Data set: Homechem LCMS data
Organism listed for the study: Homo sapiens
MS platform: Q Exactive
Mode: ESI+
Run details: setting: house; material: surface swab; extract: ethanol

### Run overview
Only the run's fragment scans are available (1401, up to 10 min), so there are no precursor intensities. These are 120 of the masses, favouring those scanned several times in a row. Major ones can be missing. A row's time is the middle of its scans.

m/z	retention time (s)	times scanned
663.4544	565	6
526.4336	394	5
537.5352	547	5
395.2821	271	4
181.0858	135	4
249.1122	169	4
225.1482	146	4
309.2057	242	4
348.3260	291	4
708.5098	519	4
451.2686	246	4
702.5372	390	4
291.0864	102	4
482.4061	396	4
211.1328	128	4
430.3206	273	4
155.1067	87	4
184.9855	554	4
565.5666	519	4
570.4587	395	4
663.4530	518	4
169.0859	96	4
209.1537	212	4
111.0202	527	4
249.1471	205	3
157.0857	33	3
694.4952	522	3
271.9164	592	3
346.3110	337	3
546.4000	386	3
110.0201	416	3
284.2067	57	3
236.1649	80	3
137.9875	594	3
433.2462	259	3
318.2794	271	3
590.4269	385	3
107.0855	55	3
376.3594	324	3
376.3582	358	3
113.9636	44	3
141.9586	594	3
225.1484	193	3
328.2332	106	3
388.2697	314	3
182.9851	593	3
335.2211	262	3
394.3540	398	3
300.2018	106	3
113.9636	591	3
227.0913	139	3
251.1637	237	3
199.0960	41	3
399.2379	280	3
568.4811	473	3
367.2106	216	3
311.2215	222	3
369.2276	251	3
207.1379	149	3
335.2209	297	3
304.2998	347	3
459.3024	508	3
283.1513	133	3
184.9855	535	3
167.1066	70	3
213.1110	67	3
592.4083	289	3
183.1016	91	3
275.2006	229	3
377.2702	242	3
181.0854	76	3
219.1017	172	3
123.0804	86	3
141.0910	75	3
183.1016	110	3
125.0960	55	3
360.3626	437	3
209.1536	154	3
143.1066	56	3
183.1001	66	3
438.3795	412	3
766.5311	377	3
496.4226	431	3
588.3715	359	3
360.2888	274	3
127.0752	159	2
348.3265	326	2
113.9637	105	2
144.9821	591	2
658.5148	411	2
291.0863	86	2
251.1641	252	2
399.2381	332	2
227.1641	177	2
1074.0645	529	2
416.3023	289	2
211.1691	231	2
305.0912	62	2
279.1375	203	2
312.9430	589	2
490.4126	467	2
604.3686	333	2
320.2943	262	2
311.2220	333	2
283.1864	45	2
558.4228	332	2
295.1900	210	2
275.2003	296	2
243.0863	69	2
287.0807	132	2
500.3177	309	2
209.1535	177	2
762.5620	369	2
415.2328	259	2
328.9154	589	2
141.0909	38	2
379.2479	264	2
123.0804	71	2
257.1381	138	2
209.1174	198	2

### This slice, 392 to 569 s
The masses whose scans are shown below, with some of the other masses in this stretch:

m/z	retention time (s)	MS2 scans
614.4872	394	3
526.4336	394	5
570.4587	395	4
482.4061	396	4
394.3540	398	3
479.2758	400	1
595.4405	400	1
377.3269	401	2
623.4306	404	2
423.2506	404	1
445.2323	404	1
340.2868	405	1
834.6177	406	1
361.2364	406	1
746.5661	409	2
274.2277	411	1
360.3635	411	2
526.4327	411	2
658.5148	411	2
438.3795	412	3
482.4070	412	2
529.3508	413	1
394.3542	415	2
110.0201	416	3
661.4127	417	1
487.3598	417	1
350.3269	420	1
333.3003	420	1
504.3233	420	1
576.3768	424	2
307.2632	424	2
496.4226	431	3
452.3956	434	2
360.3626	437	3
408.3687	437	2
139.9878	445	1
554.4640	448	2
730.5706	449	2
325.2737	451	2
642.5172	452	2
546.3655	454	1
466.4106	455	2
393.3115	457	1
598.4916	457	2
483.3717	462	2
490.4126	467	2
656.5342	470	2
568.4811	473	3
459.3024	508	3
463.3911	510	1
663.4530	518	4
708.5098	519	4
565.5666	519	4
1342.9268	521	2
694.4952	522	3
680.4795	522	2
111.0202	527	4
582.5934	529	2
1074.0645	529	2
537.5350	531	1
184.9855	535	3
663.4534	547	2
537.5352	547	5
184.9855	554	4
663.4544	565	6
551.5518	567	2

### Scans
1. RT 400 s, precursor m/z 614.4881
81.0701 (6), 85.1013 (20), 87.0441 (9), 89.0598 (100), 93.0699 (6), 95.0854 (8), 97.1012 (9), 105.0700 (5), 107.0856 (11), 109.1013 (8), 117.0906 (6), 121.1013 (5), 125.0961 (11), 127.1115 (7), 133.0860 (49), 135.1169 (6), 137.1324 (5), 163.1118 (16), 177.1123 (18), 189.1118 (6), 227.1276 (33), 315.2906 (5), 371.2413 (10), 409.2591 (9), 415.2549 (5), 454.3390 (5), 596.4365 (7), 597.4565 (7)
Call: Fragments with one fitting formula: 163.1118 C11H15O+, 137.1324 C10H17+, 135.1169 C10H15+, 133.0860 C6H13O3+, 127.1115 C8H15O+, 125.0961 C8H13O+, 121.1013 C9H13+, 117.0906 C6H13O2+, 109.1013 C8H13+, 107.0856 C8H11+, 105.0700 C8H9+, 97.1012 C7H13+, 95.0854 C7H11+, 93.0699 C7H9+, 89.0598 C4H9O2+, 87.0441 C4H7O2+, 85.1013 C6H13+, 81.0701 C6H9+. Possible markers: 133.0860 (polyethylene glycol unit), 89.0598 (polyethylene glycol unit). No confident formula. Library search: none.

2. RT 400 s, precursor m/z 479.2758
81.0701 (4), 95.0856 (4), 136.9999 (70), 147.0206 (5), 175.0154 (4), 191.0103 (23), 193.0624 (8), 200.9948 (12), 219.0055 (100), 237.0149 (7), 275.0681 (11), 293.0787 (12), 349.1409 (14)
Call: Tentative formulas, best first: C23H44O8P+, score 0.32. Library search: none.

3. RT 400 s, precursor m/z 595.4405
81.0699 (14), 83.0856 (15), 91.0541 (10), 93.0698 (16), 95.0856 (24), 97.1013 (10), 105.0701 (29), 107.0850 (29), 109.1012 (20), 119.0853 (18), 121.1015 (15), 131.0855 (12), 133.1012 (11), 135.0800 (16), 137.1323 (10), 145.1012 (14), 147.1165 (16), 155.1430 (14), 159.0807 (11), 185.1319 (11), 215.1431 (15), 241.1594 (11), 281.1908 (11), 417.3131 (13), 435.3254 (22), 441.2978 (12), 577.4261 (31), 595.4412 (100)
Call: Fragments with one fitting formula: 155.1430 C10H19O+, 147.1165 C11H15+, 145.1012 C11H13+, 137.1323 C10H17+, 135.0800 C9H11O+, 133.1012 C10H13+, 131.0855 C10H11+, 121.1015 C9H13+, 119.0853 C9H11+, 109.1012 C8H13+, 107.0850 C8H11+, 105.0701 C8H9+, 97.1013 C7H13+, 95.0856 C7H11+, 93.0698 C7H9+, 91.0541 C7H7+, 83.0856 C6H11+, 81.0699 C6H9+. Possible markers: 91.0541 (benzyl or tropylium). No confident formula. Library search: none.

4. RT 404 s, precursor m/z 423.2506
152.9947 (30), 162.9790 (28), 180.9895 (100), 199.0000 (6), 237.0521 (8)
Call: [M+H]+ of C20H39O7P; best candidate, uncertain: dibutyl 2-dibutoxyphosphorylbutanedioate, CCCCOC(=O)CC(C(=O)OCCCC)P(=O)(OCCCC)OCCCC. (p = 0.64).
Peak formulas, by exact mass:
  152.9947 C3H6O5P+
  162.9790 C4H4O5P+
  180.9895 C4H6O6P+
  199.0000 C4H8O7P+
  237.0521 C8H14O6P+
Candidates for C20H39O7P [M+H]+, with the chance of each:
  dibutyl 2-dibutoxyphosphorylbutanedioate, CCCCOC(=O)CC(C(=O)OCCCC)P(=O)(OCCCC)OCCCC, p=0.64
  none of these, p=0.36

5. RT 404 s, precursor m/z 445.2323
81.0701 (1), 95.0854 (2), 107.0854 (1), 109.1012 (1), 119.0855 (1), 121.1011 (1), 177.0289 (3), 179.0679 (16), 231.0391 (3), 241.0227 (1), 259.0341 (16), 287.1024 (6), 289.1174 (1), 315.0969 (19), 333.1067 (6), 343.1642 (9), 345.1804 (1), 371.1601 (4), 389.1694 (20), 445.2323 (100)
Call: Comes out with scan 4, and the two masses fit one molecule, C20H39O7P, as [M+H]+ there and [M+Na]+ here. [M+Na]+ of C20H39O7P; best candidate, uncertain: dibutyl 2-dibutoxyphosphorylbutanedioate, CCCCOC(=O)CC(C(=O)OCCCC)P(=O)(OCCCC)OCCCC. (p = 0.54).
Peak formulas, by exact mass:
  81.0701 C6H9+
  95.0854 C7H11+
  107.0854 C8H11+
  109.1012 C8H13+
  119.0855 C9H11+
  121.1011 C9H13+
  177.0289 C4H11NaO4P+
  179.0679 C8H12NaO3+
  231.0391 C7H13NaO5P+
  259.0341 C8H13NaO6P+
  287.1024 C11H21NaO5P+
  289.1174 C11H23NaO5P+
  315.0969 C12H21NaO6P+
  333.1067 C12H23NaO7P+
  343.1642 C15H29NaO5P+
  345.1804 C15H31NaO5P+
  371.1601 C16H29NaO6P+
  389.1694 C16H31NaO7P+
  445.2323 C20H39NaO7P+ (precursor)
Candidates for C20H39O7P [M+Na]+, with the chance of each:
  dibutyl 2-dibutoxyphosphorylbutanedioate, CCCCOC(=O)CC(C(=O)OCCCC)P(=O)(OCCCC)OCCCC, p=0.54
  CC(C)COC(=O)CC(C(=O)OCC(C)C)P(=O)(OCC(C)C)OCC(C)C (in silico), p=0.06
  none of these, p=0.40

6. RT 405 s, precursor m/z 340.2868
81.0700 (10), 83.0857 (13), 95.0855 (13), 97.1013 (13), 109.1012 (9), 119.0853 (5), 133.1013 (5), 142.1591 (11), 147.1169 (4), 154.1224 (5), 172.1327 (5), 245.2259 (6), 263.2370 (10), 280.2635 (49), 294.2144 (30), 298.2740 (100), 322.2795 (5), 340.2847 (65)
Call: Best ion formula, uncertain: C20H38NO3+. (p = 0.79).
Peak formulas, by exact mass:
  81.0700 C6H9+
  83.0857 C6H11+
  95.0855 C7H11+
  97.1013 C7H13+
  109.1012 C8H13+
  119.0853 C9H11+
  133.1013 C10H13+
  142.1591 C9H20N+
  147.1169 C11H15+
  154.1224 C9H16NO+
  172.1327 C9H18NO2+
  245.2259 C18H29+
  263.2370 C18H31O+
  280.2635 C18H34NO+
  298.2740 C18H36NO2+
  340.2847 C20H38NO3+ (precursor)

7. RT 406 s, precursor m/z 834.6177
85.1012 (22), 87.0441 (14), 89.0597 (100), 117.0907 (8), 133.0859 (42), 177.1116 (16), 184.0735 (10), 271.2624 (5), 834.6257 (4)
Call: [M+NH4]+ of C41H84O15; a weak lead is CCCCCCCCCCCCCOCCOCCOCCOCCOCCOCCOCCOCCOCCOCCOCCOCCOCCOCCO or something close to it. (p = 0.51).
Peak formulas, by exact mass:
  85.1012 C6H13+
  87.0441 C4H7O2+
  89.0597 C4H9O2+
  117.0907 C6H13O2+
  133.0859 C6H13O3+
  177.1116 C8H17O4+
  271.2624 C17H35O2+
Candidates for C41H84O15 [M+NH4]+, with the chance of each:
  CCCCCCCCCCCCCOCCOCCOCCOCCOCCOCCOCCOCCOCCOCCOCCOCCOCCOCCO, p=0.37
  CC(C)CCCCCCCCCCOCCOCCOCCOCCOCCOCCOCCOCCOCCOCCOCCOCCOCCOCCO, p=0.05
  none of these, p=0.58

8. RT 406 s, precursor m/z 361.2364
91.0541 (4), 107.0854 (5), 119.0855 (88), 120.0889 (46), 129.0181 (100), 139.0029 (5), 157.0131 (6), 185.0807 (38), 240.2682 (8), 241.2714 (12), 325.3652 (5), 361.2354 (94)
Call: Best ion formula, uncertain: C20H34NaO4+. A better scan would help confirm this. (p = 0.86).
Peak formulas, by exact mass:
  91.0541 C7H7+
  107.0854 C8H11+
  119.0855 C9H11+
  129.0181 C5H5O4+
  185.0807 C9H13O4+
  361.2354 C20H34NaO4+ (precursor)
Candidates for C20H34O4 [M+Na]+, with the chance of each:
  aphidicolin, CC1(CO)C(O)CCC2(C)C1CCC1CC3CC12CCC3(O)CO, p=0.07
  none of these, p=0.93

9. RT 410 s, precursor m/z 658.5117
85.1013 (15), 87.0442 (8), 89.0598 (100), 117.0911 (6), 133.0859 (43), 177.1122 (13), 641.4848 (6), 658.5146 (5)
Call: [M+NH4]+ of C33H68O11; a weak lead is C13-Alcohol-10-ethoxylate, CCCCCCCCCCCCCOCCOCCOCCOCCOCCOCCOCCOCCOCCOCCO or something close to it. (p = 0.52).
Peak formulas, by exact mass:
  85.1013 C6H13+
  87.0442 C4H7O2+
  89.0598 C4H9O2+
  117.0911 C6H13O2+
  133.0859 C6H13O3+
  177.1122 C8H17O4+
  641.4848 C33H69O11+
  658.5146 C33H72NO11+ (precursor)
Candidates for C33H68O11 [M+NH4]+, with the chance of each:
  C13-Alcohol-10-ethoxylate, CCCCCCCCCCCCCOCCOCCOCCOCCOCCOCCOCCOCCOCCOCCO, p=0.41
  CC(C)CCCCCCCCCCOCCOCCOCCOCCOCCOCCOCCOCCOCCOCCO, p=0.05
  none of these, p=0.54

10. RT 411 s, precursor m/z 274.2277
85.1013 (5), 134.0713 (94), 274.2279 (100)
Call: C17H28N3+; most likely C17H27N3 as [M+H]+. No structure assigned. (p = 0.77).
Peak formulas, by exact mass:
  85.1013 C6H13+
  134.0713 C7H8N3+
  274.2279 C17H28N3+ (precursor)

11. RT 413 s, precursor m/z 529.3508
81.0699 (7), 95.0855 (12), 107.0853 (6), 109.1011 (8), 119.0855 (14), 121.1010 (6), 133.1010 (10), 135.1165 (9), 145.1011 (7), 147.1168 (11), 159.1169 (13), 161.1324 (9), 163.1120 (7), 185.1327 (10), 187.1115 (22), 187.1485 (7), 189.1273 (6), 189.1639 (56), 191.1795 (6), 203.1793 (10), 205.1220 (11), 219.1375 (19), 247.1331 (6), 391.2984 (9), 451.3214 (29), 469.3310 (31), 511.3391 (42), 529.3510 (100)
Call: Best ion formula, uncertain: C30H50NaO6+. A better scan would help confirm this. (p = 0.81).
Peak formulas, by exact mass:
  81.0699 C6H9+
  95.0855 C7H11+
  107.0853 C8H11+
  109.1011 C8H13+
  119.0855 C9H11+
  121.1010 C9H13+
  133.1010 C10H13+
  135.1165 C10H15+
  145.1011 C11H13+
  147.1168 C11H15+
  159.1169 C12H15+
  161.1324 C12H17+
  163.1120 C11H15O+
  185.1327 C14H17+
  187.1115 C13H15O+
  187.1485 C14H19+
  189.1273 C13H17O+
  189.1639 C14H21+
  191.1795 C14H23+
  203.1793 C15H23+
  205.1220 C13H17O2+
  219.1375 C14H19O2+
  247.1331 C15H19O3+
  451.3214 C30H43O3+
  469.3310 C30H45O4+
  511.3391 C30H48NaO5+
  529.3510 C30H50NaO6+ (precursor)

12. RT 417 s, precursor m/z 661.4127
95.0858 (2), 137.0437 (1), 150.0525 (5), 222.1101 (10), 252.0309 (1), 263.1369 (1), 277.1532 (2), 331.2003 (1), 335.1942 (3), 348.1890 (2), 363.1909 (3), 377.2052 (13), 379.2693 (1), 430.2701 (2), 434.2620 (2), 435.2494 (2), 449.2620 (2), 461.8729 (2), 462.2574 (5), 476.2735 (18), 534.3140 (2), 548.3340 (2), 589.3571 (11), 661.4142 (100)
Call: C33H58N4NaO8+; most likely C33H58N4O8 as [M+Na]+. No structure assigned. (p = 0.86).
Peak formulas, by exact mass:
  95.0858 C7H11+
  150.0525 C6H9NNaO2+
  222.1101 C10H17NNaO3+
  263.1369 C12H20N2NaO3+
  277.1532 C13H22N2NaO3+
  335.1942 C16H28N2NaO4+
  348.1890 C16H27N3NaO4+
  363.1909 C19H27N2O5+
  377.2052 C18H30N2NaO5+
  430.2701 C24H36N3O4+
  434.2620 C21H37N3NaO5+
  435.2494 C23H35N2O6+
  462.2574 C22H37N3NaO6+
  476.2735 C23H39N3NaO6+
  534.3140 C26H45N3NaO7+
  589.3571 C29H50N4NaO7+
  661.4142 C33H58N4NaO8+ (precursor)
Candidates for C33H58N4O8 [M+Na]+, with the chance of each:
  Sporidesmolide-I, CC(C)CC1N=C(O)C(C(C)C)N=C(O)C(C(C)C)OC(=O)C(CC(C)C)N(C)C(=O)C(C(C)C)N=C(O)C(C(C)C)OC1=O, p=0.16
  CC(C)CC1NC(=O)C(C(C)C)NC(=O)CC(C)COC(=O)C(CC(C)C)N(C)C(=O)C(C(C)C)NC(=O)C(C(C)C)OC1=O, p=0.14
  none of these, p=0.70

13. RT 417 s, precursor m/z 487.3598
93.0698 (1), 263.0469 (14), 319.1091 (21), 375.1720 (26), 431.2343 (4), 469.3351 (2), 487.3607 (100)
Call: Composition C25H52NaO7+; not identified further. This ion alone may not settle the call.

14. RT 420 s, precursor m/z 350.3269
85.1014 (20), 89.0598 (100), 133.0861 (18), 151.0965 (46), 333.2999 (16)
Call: [M+NH4]+ of C19H40O4; a weak lead is 2-[2-(2-tridecoxyethoxy)ethoxy]ethanol, CCCCCCCCCCCCCOCCOCCOCCO or something close to it. (p = 0.55).
Peak formulas, by exact mass:
  85.1014 C6H13+
  151.0965 C6H15O4+
  333.2999 C19H41O4+

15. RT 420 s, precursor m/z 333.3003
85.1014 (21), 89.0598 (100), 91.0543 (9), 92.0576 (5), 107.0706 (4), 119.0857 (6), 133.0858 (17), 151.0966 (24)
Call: Comes out with scan 14, and together they fit one molecule, C19H40O4, as [M+NH4]+ there and [M+H]+ here. [M+H]+ of C19H40O4; a weak lead is 2-[2-(2-tridecoxyethoxy)ethoxy]ethanol, CCCCCCCCCCCCCOCCOCCOCCO or something close to it. (p = 0.61).
Peak formulas, by exact mass:
  85.1014 C6H13+
  91.0543 C7H7+
  107.0706 C4H11O3+
  119.0857 C9H11+
  151.0966 C6H15O4+

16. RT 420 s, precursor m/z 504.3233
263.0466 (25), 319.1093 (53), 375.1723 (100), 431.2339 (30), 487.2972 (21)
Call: [M+NH4]+ of C29H43O4P; best candidate, uncertain: CC(C)(C)c1cc2c(c(C(C)(C)C)c1)OP(=O)(O)Oc1c(cc(C(C)(C)C)cc1C(C)(C)C)C2. (p = 0.63).
Peak formulas, by exact mass:
  263.0466 C13H12O4P+
  319.1093 C17H20O4P+
  375.1723 C21H28O4P+
  431.2339 C25H36O4P+
  487.2972 C29H44O4P+
Candidates for C29H43O4P [M+NH4]+, with the chance of each:
  CC(C)(C)c1cc2c(c(C(C)(C)C)c1)OP(=O)(O)Oc1c(cc(C(C)(C)C)cc1C(C)(C)C)C2, p=0.63
  none of these, p=0.37

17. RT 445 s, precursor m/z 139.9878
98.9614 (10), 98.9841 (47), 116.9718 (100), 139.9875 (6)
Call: Likely inorganic or metal-containing ion. (p = 0.80)

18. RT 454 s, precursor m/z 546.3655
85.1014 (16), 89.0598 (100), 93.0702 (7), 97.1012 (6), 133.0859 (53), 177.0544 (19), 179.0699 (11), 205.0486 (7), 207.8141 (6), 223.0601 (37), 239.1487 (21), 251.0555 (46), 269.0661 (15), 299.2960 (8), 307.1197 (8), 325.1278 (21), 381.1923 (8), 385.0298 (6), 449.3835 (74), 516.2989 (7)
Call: Best ion formula, uncertain: C25H56NO9S+. A better scan would help confirm this. (p = 0.55).
Peak formulas, by exact mass:
  85.1014 C6H13+
  89.0598 C4H9O2+
  93.0702 C7H9+
  97.1012 C7H13+
  133.0859 C6H13O3+
  177.0544 C10H9O3+
  179.0699 C10H11O3+
  239.1487 C10H23O6+
  449.3835 C25H53O6+
Candidates for C25H52O9S [M+NH4]+, with the chance of each:
  CCCCCCCCCCCCCCCOCCOCCOCCOCCOCCOS(=O)(=O)O, p=0.21
  none of these, p=0.79

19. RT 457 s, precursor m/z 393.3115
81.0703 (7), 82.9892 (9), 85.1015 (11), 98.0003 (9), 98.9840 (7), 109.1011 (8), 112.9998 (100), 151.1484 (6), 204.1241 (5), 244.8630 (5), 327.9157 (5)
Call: Tentative formulas, best first: C21H46O4P+, score 0.74. The first would be C21H45O4P as [M+H]+. Assuming C21H46O4P+: assigned product ions: 151.1484 C11H19+, 112.9998 CH6O4P+, 109.1011 C8H13+, 98.9840 H4O4P+, 85.1015 C6H13+, 82.9892 H4O3P+, 81.0703 C6H9+. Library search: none.

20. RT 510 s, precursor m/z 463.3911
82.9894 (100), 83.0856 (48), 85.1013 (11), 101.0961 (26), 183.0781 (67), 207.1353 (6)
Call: Best ion formula, uncertain: C26H56O4P+. (p = 0.54).
Peak formulas, by exact mass:
  82.9894 H4O3P+
  83.0856 C6H11+
  85.1013 C6H13+
  101.0961 C6H13O+
  183.0781 C6H16O4P+
Candidates for C26H55O4P [M+H]+, with the chance of each:
  2-butoxyethyl bis(8-methylnonyl) phosphite, CCCCOCCOP(OCCCCCCCC(C)C)OCCCCCCCC(C)C, p=0.13
  2-butoxyethyl didecyl phosphite, CCCCCCCCCCOP(OCCCCCCCCCC)OCCOCCCC, p=0.03
  CC(C)CCCCCCCOP(OCCCCCCO)OCCCCCCCC(C)C (in silico), p=0.03
  none of these, p=0.81

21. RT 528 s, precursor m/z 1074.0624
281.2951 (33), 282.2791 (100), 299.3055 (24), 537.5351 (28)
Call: Best ion formula, uncertain: C68H137N4O4+. (p = 0.84).
Peak formulas, by exact mass:
  281.2951 C18H37N2+
  282.2791 C18H36NO+
  299.3055 C18H39N2O+

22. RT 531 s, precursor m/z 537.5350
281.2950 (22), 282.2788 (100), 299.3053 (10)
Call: [M+H]+ of C34H68N2O2; probably N-[2-(hexadecanoylamino)ethyl]hexadecanamide, CCCCCCCCCCCCCCCC(=O)NCCNC(=O)CCCCCCCCCCCCCCC or a near isomer. (p = 0.73).
Peak formulas, by exact mass:
  281.2950 C18H37N2+
  282.2788 C18H36NO+
  299.3053 C18H39N2O+

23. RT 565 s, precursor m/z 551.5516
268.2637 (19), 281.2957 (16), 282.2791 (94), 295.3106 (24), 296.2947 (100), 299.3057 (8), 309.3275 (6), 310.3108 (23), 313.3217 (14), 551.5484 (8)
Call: [M+H]+ of C35H70N2O2; a weak lead is N-[2-(hexadecanoylamino)ethyl]heptadecanamide, CCCCCCCCCCCCCCCCC(=O)NCCNC(=O)CCCCCCCCCCCCCCC or something close to it. (p = 0.57). Class: Fatty Acyls.
Peak formulas, by exact mass:
  268.2637 C17H34NO+
  281.2957 C18H37N2+
  282.2791 C18H36NO+
  295.3106 C19H39N2+
  296.2947 C19H38NO+
  299.3057 C18H39N2O+
  309.3275 C20H41N2+
  310.3108 C20H40NO+
  313.3217 C19H41N2O+
  551.5484 C35H71N2O2+ (precursor)

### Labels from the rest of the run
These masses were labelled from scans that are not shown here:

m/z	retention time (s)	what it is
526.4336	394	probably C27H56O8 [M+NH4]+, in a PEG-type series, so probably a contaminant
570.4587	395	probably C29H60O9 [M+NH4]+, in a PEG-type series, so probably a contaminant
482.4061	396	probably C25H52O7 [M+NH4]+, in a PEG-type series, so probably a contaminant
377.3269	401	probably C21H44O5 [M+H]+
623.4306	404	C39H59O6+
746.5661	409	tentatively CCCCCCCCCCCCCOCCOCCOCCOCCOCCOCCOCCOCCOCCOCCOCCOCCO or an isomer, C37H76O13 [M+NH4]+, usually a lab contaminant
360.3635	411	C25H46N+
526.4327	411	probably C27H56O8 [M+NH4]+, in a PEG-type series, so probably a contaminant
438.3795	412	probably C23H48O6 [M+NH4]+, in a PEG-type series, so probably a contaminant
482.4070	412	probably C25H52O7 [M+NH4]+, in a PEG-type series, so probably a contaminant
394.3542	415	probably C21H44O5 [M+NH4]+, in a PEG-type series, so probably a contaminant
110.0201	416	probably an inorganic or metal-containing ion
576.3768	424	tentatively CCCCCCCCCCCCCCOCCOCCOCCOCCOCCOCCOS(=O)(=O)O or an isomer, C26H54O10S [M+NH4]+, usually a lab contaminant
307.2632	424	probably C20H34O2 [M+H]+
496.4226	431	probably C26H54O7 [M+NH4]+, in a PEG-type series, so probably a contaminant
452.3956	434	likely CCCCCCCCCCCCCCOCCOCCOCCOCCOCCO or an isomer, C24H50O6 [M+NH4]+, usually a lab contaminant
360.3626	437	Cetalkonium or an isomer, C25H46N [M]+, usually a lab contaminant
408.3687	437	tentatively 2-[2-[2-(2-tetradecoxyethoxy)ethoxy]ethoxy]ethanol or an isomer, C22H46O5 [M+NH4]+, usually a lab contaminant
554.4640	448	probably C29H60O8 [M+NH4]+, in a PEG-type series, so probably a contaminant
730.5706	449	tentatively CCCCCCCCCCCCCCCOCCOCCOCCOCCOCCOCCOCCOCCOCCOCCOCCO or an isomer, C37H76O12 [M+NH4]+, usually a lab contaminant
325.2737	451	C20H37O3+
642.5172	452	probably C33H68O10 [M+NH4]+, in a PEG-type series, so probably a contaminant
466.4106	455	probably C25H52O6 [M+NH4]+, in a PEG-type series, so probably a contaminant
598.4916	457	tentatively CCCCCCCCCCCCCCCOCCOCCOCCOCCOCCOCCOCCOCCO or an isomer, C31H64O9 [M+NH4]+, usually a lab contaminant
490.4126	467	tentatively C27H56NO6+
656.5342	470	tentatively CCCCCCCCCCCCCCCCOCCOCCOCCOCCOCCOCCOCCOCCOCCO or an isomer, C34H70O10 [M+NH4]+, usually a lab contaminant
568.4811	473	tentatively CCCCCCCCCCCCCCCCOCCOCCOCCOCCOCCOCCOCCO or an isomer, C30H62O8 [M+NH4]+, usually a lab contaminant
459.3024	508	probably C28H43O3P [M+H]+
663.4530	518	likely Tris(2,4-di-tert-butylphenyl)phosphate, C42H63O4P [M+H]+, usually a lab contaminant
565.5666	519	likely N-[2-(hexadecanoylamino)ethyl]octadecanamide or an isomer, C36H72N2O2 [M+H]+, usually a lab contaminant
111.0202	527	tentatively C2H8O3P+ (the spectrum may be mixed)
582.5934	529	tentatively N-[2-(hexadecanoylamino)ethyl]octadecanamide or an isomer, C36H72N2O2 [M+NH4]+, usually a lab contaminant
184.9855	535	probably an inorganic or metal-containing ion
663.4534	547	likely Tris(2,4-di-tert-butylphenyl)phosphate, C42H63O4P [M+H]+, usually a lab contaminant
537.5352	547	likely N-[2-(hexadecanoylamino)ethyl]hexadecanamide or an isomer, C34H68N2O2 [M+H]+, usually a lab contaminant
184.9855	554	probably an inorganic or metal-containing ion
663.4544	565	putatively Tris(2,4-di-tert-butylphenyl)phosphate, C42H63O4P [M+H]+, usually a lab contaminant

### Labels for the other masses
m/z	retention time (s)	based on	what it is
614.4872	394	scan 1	unknown
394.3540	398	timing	probably [M+NH4]+ of the molecule that gives 377.3269 (C21H44O5)
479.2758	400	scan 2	unknown
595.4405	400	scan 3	unknown
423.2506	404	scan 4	tentatively dibutyl 2-dibutoxyphosphorylbutanedioate, C20H39O7P [M+H]+, usually a lab contaminant
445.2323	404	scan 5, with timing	probably [M+Na]+ of the molecule that gives 423.2506 (tentatively dibutyl 2-dibutoxyphosphorylbutanedioate), usually a lab contaminant
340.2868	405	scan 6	tentatively C20H38NO3+
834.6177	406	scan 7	tentatively CCCCCCCCCCCCCOCCOCCOCCOCCOCCOCCOCCOCCOCCOCCOCCOCCOCCOCCO or an isomer, C41H84O15 [M+NH4]+, usually a lab contaminant
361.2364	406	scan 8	tentatively C20H34NaO4+
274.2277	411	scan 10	probably C17H27N3 [M+H]+
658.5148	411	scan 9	tentatively C13-Alcohol-10-ethoxylate or an isomer, C33H68O11 [M+NH4]+, usually a lab contaminant
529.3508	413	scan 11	tentatively C30H50NaO6+
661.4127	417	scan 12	probably C33H58N4O8 [M+Na]+
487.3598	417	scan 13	probably C25H52NaO7+
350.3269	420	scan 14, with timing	probably [M+NH4]+ of the molecule that gives 333.3003 (tentatively 2-[2-(2-tridecoxyethoxy)ethoxy]ethanol or an isomer), usually a lab contaminant
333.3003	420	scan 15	tentatively 2-[2-(2-tridecoxyethoxy)ethoxy]ethanol or an isomer, C19H40O4 [M+H]+, usually a lab contaminant
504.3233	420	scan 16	tentatively CC(C)(C)c1cc2c(c(C(C)(C)C)c1)OP(=O)(O)Oc1c(cc(C(C)(C)C)cc1C(C)(C)C)C2, C29H43O4P [M+NH4]+, usually a lab contaminant
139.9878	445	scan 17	probably an inorganic or metal-containing ion
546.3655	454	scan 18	tentatively C25H56NO9S+
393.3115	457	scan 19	unknown
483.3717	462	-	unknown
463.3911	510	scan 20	tentatively C26H56O4P+
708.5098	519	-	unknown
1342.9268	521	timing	probably [2M+NH4]+ of the molecule that gives 663.4530 (likely Tris(2,4-di-tert-butylphenyl)phosphate), usually a lab contaminant
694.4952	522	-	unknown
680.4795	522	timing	probably [M+NH4]+ of the molecule that gives 663.4530 (likely Tris(2,4-di-tert-butylphenyl)phosphate), usually a lab contaminant
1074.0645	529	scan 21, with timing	probably [2M+H]+ of the molecule that gives 537.5350 (likely N-[2-(hexadecanoylamino)ethyl]hexadecanamide or an isomer), usually a lab contaminant
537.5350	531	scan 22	likely N-[2-(hexadecanoylamino)ethyl]hexadecanamide or an isomer, C34H68N2O2 [M+H]+, usually a lab contaminant
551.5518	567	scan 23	tentatively N-[2-(hexadecanoylamino)ethyl]heptadecanamide or an isomer, C35H70N2O2 [M+H]+, usually a lab contaminant

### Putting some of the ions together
- At 401 s, 2 masses probably come from one molecule, C21H44O5: 377.3269 [M+H]+ and 394.3540 [M+NH4]+.
- At 404 s, 2 masses probably come from one molecule, tentatively dibutyl 2-dibutoxyphosphorylbutanedioate (C20H39O7P), usually a lab contaminant: 423.2506 [M+H]+ and 445.2323 [M+Na]+.
- At 420 s, 2 masses probably come from one molecule, tentatively 2-[2-(2-tridecoxyethoxy)ethoxy]ethanol or an isomer (C19H40O4), usually a lab contaminant: 333.3003 [M+H]+ and 350.3269 [M+NH4]+.
- At 518 s, 3 masses probably come from one molecule, likely Tris(2,4-di-tert-butylphenyl)phosphate (C42H63O4P), usually a lab contaminant: 663.4530 [M+H]+, 680.4795 [M+NH4]+ and 1342.9268 [2M+NH4]+.
- At 531 s, 2 masses probably come from one molecule, likely N-[2-(hexadecanoylamino)ethyl]hexadecanamide or an isomer (C34H68N2O2), usually a lab contaminant: 537.5350 [M+H]+ and 1074.0645 [2M+H]+.